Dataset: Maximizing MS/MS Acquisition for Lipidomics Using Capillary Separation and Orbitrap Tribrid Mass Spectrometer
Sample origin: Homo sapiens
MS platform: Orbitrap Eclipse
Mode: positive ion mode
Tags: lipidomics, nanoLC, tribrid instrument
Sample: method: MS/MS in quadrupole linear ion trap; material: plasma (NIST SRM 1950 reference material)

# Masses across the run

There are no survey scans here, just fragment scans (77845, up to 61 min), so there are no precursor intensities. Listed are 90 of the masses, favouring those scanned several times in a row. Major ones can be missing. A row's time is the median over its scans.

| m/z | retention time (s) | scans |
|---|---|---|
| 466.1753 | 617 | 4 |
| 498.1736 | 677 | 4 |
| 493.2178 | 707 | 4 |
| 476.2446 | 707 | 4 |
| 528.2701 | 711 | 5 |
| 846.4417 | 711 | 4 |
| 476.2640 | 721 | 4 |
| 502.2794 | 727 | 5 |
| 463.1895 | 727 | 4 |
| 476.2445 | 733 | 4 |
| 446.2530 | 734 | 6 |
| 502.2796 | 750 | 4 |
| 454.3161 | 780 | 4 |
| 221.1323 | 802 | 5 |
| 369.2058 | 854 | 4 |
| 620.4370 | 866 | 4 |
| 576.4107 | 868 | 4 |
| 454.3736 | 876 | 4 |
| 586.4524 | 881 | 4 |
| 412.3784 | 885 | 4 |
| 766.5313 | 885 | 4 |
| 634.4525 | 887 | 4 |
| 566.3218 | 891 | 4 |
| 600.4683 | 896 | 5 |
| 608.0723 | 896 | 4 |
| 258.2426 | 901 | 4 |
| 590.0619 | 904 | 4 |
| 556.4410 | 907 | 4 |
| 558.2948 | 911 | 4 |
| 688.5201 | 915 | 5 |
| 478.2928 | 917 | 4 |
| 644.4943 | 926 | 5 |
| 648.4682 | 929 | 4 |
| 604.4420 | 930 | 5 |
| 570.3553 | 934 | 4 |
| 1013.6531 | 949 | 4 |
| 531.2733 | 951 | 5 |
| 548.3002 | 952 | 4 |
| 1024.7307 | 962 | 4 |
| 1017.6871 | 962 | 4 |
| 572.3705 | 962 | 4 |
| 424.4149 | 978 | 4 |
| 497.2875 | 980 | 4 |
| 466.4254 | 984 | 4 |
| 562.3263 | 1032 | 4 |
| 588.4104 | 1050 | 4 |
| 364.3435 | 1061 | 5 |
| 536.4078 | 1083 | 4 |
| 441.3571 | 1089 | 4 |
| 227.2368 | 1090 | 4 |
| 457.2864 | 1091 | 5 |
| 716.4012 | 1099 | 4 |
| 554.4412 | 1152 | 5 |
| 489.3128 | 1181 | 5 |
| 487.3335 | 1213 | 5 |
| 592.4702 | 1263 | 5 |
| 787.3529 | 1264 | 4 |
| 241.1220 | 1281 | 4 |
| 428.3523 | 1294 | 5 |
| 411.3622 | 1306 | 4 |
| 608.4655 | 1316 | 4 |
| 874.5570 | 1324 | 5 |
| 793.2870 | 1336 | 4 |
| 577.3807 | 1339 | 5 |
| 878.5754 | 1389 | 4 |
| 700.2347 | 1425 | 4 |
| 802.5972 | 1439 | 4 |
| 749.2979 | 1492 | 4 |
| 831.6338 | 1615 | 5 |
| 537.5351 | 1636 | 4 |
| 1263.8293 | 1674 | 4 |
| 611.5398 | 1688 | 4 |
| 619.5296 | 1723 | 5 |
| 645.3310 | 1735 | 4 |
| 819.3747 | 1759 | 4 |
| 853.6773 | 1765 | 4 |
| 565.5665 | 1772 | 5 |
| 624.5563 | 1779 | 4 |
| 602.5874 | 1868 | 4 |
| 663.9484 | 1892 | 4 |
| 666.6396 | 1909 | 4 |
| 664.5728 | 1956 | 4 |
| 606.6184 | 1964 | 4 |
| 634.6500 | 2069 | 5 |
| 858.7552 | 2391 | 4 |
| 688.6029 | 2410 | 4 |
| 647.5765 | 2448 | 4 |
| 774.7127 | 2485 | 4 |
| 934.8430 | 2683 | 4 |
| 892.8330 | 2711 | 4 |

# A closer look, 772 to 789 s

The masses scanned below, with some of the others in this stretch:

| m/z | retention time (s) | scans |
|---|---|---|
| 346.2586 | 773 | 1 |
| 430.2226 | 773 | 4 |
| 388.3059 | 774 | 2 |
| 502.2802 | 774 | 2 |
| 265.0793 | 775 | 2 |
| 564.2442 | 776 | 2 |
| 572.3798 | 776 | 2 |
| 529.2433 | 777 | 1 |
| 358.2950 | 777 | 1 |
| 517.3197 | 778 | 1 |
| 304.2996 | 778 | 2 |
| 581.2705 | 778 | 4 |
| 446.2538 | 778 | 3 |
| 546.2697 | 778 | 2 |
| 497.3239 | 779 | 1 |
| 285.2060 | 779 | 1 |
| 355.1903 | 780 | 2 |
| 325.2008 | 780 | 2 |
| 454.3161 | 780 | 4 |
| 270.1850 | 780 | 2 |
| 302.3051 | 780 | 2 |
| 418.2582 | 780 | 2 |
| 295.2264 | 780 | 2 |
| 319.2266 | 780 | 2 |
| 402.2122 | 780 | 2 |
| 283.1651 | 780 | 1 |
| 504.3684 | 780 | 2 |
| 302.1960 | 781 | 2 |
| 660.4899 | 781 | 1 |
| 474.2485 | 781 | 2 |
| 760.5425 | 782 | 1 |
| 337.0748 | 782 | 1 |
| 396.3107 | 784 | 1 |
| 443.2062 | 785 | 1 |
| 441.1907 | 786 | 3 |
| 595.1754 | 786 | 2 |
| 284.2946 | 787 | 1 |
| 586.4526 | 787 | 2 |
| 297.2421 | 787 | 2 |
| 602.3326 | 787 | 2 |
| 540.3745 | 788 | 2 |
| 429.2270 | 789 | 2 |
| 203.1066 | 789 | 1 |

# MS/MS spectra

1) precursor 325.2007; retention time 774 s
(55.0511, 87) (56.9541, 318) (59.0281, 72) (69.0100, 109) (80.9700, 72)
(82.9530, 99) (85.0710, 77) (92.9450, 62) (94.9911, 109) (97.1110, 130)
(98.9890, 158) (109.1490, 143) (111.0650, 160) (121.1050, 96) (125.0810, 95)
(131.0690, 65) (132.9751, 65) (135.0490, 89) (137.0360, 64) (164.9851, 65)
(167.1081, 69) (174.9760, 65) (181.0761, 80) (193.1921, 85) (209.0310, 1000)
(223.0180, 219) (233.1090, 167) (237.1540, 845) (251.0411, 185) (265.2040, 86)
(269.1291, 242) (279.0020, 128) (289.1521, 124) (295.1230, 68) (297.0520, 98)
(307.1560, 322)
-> Unknown.

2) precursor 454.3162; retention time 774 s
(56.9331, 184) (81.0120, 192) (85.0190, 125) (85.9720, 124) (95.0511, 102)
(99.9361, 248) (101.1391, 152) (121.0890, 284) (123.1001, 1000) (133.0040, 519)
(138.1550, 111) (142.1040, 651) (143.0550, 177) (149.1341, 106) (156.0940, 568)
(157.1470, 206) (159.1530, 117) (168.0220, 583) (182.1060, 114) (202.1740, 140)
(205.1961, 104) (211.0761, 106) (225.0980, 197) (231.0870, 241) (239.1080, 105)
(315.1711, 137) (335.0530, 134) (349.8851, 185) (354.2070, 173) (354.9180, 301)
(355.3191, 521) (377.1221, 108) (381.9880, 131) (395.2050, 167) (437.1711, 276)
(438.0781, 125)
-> Best ion formula, uncertain: C25H44NO6+. A better scan would help confirm this. Much of the strong signal is not assigned to this ion.

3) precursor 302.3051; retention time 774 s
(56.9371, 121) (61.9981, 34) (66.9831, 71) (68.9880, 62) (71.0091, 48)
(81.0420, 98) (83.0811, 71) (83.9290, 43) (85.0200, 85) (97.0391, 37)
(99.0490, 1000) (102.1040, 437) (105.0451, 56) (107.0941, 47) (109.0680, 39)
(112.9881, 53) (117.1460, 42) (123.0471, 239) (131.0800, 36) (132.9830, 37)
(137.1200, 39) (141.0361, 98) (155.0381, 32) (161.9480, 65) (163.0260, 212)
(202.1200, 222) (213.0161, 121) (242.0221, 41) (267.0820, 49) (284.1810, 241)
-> Best ion formula, uncertain: C18H40NO2+. Much of the strong signal is not assigned to this ion.

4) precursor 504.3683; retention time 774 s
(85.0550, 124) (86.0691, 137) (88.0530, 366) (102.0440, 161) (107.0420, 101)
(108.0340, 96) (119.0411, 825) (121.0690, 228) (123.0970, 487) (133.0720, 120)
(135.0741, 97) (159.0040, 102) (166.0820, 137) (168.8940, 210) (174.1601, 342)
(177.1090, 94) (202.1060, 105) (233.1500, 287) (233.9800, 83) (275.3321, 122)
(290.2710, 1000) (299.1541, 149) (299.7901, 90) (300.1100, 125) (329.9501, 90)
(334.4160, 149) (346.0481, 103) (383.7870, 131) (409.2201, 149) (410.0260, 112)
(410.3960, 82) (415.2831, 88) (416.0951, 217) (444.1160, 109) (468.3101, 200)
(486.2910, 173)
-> Best ion formula, uncertain: C30H50NO5+.

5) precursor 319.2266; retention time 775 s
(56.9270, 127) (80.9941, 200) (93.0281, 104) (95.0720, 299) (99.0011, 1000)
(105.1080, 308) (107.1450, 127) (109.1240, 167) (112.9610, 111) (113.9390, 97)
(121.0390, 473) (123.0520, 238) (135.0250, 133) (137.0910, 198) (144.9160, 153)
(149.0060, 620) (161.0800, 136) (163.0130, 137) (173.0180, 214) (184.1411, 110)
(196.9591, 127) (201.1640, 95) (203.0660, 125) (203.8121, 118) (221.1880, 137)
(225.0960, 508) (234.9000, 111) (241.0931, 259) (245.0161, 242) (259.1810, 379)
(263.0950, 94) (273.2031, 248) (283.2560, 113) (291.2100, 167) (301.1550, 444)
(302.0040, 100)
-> Best ion formula, uncertain: C20H31O3+. A better scan would help confirm this.

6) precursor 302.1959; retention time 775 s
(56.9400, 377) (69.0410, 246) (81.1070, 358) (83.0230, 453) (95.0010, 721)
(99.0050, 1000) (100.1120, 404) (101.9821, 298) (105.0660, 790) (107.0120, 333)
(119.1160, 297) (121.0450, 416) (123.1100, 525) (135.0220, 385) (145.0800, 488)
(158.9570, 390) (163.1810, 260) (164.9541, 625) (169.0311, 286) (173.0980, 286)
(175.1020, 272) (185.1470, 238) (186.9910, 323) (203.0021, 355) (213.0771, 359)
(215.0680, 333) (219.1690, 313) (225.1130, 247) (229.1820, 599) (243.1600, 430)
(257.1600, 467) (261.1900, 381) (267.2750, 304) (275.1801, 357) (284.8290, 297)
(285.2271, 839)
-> Best ion formula, uncertain: C15H28NO5+. Much of the strong signal is not assigned to this ion.

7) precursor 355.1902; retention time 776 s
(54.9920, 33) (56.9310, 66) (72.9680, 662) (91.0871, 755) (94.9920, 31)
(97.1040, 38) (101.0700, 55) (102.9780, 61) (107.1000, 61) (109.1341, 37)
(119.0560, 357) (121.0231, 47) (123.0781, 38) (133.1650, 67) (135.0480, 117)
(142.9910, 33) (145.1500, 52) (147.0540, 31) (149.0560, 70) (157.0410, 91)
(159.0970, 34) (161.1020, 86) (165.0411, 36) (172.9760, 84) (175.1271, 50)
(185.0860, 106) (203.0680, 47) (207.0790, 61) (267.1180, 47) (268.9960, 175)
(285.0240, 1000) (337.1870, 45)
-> Reads as siloxane background ion. A better scan would help confirm this. Estimated probability 0.93.

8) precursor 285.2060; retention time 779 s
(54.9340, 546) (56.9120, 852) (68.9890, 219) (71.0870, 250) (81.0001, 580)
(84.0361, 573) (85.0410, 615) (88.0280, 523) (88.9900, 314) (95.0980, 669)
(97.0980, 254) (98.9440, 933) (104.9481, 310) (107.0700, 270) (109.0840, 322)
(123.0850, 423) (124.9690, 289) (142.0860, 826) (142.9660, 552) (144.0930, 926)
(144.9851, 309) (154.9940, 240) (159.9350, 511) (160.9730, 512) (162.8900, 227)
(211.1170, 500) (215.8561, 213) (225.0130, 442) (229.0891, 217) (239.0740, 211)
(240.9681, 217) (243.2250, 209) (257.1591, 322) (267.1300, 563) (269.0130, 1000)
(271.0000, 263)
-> No annotation.

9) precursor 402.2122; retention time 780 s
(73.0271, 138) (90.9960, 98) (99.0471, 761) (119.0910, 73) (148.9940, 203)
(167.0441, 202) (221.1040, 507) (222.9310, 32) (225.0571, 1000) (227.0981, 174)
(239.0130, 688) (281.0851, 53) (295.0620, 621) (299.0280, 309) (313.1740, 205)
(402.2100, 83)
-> Best ion formula, uncertain: C19H32NO8+. A better scan would help confirm this. Much of the strong signal is not assigned to this ion.

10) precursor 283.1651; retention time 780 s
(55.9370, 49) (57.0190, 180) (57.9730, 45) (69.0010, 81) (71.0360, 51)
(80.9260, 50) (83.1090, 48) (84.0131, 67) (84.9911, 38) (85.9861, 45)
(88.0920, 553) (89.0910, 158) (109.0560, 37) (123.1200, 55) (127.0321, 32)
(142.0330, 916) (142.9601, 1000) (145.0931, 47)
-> Best ion formula, uncertain: C14H23N2O4+. A better scan would help confirm this. Much of the strong signal is not assigned to this ion.

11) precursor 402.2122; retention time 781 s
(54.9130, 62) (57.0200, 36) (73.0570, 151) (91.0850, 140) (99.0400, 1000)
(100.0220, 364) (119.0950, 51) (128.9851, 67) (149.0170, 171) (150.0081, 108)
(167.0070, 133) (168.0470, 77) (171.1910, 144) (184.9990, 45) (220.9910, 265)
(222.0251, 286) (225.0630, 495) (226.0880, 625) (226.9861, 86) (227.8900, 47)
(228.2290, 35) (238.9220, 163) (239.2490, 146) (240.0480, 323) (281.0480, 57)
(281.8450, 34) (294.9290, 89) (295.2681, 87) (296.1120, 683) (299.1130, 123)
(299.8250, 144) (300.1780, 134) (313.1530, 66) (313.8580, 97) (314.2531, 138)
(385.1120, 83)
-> Best ion formula, uncertain: C19H32NO8+. Much of the strong signal is not assigned to this ion.

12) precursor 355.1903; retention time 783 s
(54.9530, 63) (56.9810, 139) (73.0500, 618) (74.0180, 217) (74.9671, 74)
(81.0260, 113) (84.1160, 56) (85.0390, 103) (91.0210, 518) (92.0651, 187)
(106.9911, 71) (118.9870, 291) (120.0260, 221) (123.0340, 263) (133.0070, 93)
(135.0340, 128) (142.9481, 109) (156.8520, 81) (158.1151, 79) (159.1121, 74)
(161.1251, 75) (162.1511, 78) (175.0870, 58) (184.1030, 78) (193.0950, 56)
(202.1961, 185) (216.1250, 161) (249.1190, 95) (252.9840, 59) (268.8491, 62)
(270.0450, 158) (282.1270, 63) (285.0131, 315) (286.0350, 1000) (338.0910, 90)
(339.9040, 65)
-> Reads as siloxane background ion. A better scan would help confirm this. Estimated probability 0.93.

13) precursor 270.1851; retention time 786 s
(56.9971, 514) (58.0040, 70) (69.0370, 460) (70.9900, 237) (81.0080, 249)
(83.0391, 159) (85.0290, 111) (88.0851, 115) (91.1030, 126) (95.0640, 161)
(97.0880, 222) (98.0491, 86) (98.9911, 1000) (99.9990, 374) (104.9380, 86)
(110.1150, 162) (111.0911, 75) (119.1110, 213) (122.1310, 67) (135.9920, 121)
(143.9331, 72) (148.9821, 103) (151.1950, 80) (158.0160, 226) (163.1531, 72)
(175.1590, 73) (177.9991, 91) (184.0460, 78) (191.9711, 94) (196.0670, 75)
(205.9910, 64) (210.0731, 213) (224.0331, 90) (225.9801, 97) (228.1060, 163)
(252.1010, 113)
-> Unknown.

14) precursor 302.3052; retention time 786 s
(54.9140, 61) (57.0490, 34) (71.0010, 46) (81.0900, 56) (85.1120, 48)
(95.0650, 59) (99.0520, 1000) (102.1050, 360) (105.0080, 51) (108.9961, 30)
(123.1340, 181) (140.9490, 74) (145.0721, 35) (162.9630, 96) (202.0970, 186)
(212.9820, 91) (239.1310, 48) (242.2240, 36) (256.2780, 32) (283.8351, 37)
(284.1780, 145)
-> Best ion formula, uncertain: C18H40NO2+. Much of the strong signal is not assigned to this ion.

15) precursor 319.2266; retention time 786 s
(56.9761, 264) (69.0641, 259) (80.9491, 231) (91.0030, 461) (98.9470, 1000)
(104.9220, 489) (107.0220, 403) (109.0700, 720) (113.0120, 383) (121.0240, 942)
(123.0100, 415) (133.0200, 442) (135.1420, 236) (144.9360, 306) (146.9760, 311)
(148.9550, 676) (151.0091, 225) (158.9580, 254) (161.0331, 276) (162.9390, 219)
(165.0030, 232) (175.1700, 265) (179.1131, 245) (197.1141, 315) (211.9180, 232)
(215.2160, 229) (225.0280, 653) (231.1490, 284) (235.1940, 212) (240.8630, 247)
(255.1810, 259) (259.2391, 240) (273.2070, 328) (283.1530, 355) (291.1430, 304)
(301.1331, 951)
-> Best ion formula, uncertain: C20H31O3+.

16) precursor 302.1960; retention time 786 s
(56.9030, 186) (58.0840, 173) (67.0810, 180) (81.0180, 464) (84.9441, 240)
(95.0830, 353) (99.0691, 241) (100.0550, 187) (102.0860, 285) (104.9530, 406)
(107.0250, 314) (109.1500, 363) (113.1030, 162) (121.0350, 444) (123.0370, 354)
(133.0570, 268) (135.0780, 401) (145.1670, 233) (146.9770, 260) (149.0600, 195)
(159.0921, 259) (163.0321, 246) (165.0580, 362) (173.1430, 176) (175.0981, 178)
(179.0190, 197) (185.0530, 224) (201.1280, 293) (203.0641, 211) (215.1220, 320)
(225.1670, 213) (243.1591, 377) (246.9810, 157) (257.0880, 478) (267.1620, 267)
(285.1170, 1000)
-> Best ion formula, uncertain: C15H28NO5+. Much of the strong signal is not assigned to this ion.

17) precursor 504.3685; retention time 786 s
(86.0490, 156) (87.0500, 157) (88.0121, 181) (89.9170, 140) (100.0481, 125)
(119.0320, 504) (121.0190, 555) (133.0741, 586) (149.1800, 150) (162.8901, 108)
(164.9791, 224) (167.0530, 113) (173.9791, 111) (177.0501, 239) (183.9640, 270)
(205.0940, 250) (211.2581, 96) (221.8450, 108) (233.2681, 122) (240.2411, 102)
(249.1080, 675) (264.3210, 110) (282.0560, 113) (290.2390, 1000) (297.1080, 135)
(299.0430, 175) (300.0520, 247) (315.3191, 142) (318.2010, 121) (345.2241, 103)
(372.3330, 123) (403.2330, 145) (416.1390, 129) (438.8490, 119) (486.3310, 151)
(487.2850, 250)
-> Best ion formula, uncertain: C30H50NO5+.

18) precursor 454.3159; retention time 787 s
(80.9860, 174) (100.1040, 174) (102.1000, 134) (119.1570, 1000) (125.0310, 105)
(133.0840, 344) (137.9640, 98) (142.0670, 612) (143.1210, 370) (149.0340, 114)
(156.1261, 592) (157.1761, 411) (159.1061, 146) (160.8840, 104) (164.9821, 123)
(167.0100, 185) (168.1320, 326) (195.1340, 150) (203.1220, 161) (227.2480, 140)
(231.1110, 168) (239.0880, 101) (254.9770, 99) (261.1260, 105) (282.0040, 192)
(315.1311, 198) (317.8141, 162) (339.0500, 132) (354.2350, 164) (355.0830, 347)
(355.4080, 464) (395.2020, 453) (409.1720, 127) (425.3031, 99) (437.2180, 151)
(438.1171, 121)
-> Best ion formula, uncertain: C25H44NO6+. A better scan would help confirm this. Much of the strong signal is not assigned to this ion.

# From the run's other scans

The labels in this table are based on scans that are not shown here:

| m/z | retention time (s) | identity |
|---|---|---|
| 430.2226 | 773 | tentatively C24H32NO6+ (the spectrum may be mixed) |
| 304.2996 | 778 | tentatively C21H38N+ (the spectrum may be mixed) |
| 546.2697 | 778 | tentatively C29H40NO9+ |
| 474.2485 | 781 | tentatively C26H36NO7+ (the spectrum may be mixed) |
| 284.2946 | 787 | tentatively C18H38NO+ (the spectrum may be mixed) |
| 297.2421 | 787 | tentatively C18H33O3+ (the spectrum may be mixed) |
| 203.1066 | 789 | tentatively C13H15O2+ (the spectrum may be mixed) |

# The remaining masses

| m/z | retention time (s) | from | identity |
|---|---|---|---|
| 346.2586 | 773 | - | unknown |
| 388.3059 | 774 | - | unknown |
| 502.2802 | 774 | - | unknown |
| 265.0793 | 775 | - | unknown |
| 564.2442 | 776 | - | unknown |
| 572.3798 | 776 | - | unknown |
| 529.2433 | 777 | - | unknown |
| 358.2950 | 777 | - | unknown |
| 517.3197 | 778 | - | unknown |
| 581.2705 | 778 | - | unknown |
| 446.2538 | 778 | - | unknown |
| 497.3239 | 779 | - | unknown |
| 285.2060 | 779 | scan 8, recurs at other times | unknown (perhaps background, or a peak's tail) |
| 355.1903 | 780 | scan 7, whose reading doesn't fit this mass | unknown |
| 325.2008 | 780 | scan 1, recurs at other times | unknown (perhaps background, or a peak's tail) |
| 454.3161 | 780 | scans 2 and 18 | tentatively C25H44NO6+ (the spectrum may be mixed) |
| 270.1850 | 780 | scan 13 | unknown |
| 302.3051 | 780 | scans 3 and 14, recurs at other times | tentatively C18H40NO2+ (the spectrum may be mixed) (perhaps background, or a peak's tail) |
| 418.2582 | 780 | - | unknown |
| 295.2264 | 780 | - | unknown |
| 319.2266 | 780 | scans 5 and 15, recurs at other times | tentatively C20H31O3+ (perhaps background, or a peak's tail) |
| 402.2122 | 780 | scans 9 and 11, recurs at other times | tentatively C19H32NO8+ (the spectrum may be mixed) (perhaps background, or a peak's tail) |
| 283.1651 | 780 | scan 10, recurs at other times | tentatively C14H23N2O4+ (the spectrum may be mixed) (perhaps background, or a peak's tail) |
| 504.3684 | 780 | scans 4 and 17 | tentatively C30H50NO5+ |
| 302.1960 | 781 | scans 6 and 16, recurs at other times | tentatively C15H28NO5+ (the spectrum may be mixed) (perhaps background, or a peak's tail) |
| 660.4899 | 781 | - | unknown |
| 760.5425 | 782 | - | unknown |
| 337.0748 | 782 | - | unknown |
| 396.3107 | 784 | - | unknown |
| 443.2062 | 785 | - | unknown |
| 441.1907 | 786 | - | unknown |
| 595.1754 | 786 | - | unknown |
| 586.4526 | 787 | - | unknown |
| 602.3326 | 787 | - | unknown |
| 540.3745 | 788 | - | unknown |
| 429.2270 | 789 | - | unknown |